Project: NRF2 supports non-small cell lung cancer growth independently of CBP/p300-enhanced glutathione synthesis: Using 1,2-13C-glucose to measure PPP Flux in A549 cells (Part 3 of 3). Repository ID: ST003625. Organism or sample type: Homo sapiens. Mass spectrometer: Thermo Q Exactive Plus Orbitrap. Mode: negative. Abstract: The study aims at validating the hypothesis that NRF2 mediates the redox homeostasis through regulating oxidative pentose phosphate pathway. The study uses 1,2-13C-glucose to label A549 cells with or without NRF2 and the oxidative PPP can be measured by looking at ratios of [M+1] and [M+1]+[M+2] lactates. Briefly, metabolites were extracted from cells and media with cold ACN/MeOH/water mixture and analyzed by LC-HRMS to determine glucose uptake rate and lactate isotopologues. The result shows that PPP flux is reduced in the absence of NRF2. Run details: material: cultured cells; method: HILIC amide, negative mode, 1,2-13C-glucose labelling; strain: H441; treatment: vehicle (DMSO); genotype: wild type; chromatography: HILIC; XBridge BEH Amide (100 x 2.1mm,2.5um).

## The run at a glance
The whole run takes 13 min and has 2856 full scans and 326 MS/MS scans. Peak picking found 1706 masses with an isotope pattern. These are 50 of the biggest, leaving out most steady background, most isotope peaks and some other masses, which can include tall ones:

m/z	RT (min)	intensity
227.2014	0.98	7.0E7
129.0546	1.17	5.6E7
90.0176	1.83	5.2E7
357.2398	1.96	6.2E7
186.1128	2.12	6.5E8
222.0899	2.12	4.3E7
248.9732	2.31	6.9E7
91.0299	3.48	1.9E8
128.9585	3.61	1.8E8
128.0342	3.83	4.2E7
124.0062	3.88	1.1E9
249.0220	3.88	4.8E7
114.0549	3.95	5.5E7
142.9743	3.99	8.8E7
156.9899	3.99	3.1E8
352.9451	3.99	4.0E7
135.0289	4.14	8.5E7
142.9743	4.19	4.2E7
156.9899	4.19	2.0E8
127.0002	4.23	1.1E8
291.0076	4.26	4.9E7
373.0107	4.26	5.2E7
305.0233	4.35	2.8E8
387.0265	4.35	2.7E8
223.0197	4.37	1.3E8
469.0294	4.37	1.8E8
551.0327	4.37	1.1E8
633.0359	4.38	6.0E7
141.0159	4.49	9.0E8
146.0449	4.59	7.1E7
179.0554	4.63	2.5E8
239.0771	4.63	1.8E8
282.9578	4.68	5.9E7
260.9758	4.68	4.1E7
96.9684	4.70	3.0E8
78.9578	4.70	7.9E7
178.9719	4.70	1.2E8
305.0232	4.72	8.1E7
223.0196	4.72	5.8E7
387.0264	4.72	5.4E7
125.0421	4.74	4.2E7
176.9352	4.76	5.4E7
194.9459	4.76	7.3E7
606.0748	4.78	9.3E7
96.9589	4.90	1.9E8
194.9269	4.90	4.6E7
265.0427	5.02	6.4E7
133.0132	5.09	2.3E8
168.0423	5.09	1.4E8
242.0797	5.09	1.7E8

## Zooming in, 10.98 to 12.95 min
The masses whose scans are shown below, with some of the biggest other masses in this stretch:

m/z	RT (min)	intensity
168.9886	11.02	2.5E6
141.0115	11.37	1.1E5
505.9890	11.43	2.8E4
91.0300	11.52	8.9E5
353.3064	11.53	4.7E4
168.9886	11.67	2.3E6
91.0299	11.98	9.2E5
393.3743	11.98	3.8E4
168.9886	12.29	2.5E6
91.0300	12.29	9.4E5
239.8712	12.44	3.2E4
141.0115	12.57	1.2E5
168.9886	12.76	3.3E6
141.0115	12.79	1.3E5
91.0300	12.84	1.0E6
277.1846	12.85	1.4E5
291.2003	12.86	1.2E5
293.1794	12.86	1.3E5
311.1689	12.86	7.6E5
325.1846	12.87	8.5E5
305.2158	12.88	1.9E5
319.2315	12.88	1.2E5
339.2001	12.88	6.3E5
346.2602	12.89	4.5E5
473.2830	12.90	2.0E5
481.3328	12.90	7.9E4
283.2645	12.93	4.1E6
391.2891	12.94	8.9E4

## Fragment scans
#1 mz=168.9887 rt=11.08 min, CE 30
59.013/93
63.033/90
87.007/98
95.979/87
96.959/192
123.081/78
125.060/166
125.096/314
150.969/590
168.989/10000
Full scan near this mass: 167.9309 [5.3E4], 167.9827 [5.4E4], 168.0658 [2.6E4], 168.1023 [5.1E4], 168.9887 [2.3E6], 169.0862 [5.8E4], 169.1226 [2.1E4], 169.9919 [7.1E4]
Reads as inorganic or metal-containing ion. A better scan would help confirm this.

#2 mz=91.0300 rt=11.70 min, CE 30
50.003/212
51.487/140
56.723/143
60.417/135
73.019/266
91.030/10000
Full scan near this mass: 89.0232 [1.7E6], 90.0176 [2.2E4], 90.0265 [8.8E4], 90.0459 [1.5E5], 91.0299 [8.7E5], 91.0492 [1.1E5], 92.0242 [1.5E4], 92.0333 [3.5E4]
Ion formula probably C5H3N2-. A better scan would help confirm this.

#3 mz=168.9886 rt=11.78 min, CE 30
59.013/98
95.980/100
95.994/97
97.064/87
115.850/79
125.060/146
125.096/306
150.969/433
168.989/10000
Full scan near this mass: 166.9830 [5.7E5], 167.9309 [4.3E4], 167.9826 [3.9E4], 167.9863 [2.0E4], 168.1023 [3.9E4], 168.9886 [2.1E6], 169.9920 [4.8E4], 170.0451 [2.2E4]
Reads as inorganic or metal-containing ion.

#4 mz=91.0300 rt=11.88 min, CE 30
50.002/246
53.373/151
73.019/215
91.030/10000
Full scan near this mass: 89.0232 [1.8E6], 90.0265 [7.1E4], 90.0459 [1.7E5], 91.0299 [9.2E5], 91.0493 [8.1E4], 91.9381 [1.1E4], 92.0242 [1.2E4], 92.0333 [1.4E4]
The ion is C5H3N2-. A better scan would help confirm this.

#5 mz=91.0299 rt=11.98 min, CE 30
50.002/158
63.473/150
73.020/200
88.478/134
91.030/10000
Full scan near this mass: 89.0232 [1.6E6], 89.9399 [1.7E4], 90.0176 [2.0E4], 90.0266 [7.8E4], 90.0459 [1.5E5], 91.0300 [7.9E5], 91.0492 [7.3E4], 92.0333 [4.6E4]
The ion is C5H3N2-. A better scan would help confirm this.

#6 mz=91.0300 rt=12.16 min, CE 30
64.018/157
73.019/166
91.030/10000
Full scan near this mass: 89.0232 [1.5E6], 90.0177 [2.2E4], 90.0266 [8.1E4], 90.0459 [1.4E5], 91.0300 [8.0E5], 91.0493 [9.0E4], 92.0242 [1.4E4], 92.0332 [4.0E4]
The ion is C5H3N2-. A better scan would help confirm this.

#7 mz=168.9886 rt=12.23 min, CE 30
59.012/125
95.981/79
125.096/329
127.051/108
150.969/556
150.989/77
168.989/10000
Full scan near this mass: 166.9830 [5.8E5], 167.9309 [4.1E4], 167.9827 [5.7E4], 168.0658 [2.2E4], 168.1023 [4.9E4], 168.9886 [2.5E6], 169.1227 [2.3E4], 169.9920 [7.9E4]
Reads as inorganic or metal-containing ion. A better scan would help confirm this.

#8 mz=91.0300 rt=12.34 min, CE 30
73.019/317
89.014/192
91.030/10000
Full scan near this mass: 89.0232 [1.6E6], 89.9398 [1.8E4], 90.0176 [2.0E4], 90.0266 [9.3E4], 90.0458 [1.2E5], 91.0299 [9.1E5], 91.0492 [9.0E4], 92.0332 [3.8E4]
Ion formula probably C5H3N2-. A better scan would help confirm this.

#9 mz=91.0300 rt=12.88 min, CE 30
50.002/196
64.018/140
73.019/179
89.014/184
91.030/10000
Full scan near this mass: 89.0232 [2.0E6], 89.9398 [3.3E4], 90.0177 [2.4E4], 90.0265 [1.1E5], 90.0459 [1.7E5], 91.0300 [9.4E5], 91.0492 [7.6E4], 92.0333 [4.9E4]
Ion formula probably C5H3N2-. A better scan would help confirm this.

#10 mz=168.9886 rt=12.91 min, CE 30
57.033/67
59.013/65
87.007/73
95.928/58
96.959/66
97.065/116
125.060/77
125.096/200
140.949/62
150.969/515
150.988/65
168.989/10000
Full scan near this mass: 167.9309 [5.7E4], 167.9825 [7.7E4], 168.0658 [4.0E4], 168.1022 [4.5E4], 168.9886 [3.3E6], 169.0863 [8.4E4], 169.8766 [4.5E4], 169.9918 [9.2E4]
Reads as inorganic or metal-containing ion. A better scan would help confirm this.

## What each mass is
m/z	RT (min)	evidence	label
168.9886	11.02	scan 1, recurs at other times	probably an inorganic or metal-containing ion (perhaps background, or a peak's tail)
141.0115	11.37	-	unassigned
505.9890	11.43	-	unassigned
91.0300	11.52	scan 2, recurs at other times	tentatively C5H3N2- (perhaps background, or a peak's tail)
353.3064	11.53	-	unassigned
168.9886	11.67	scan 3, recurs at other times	probably an inorganic or metal-containing ion (perhaps background, or a peak's tail)
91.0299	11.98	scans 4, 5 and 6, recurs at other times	probably C5H3N2- (perhaps background, or a peak's tail)
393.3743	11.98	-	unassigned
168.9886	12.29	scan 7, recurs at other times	probably an inorganic or metal-containing ion (perhaps background, or a peak's tail)
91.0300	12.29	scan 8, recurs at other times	tentatively C5H3N2- (perhaps background, or a peak's tail)
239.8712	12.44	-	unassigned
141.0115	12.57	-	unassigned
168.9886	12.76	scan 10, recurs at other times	probably an inorganic or metal-containing ion (perhaps background, or a peak's tail)
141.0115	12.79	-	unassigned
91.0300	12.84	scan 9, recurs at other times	tentatively C5H3N2- (perhaps background, or a peak's tail)
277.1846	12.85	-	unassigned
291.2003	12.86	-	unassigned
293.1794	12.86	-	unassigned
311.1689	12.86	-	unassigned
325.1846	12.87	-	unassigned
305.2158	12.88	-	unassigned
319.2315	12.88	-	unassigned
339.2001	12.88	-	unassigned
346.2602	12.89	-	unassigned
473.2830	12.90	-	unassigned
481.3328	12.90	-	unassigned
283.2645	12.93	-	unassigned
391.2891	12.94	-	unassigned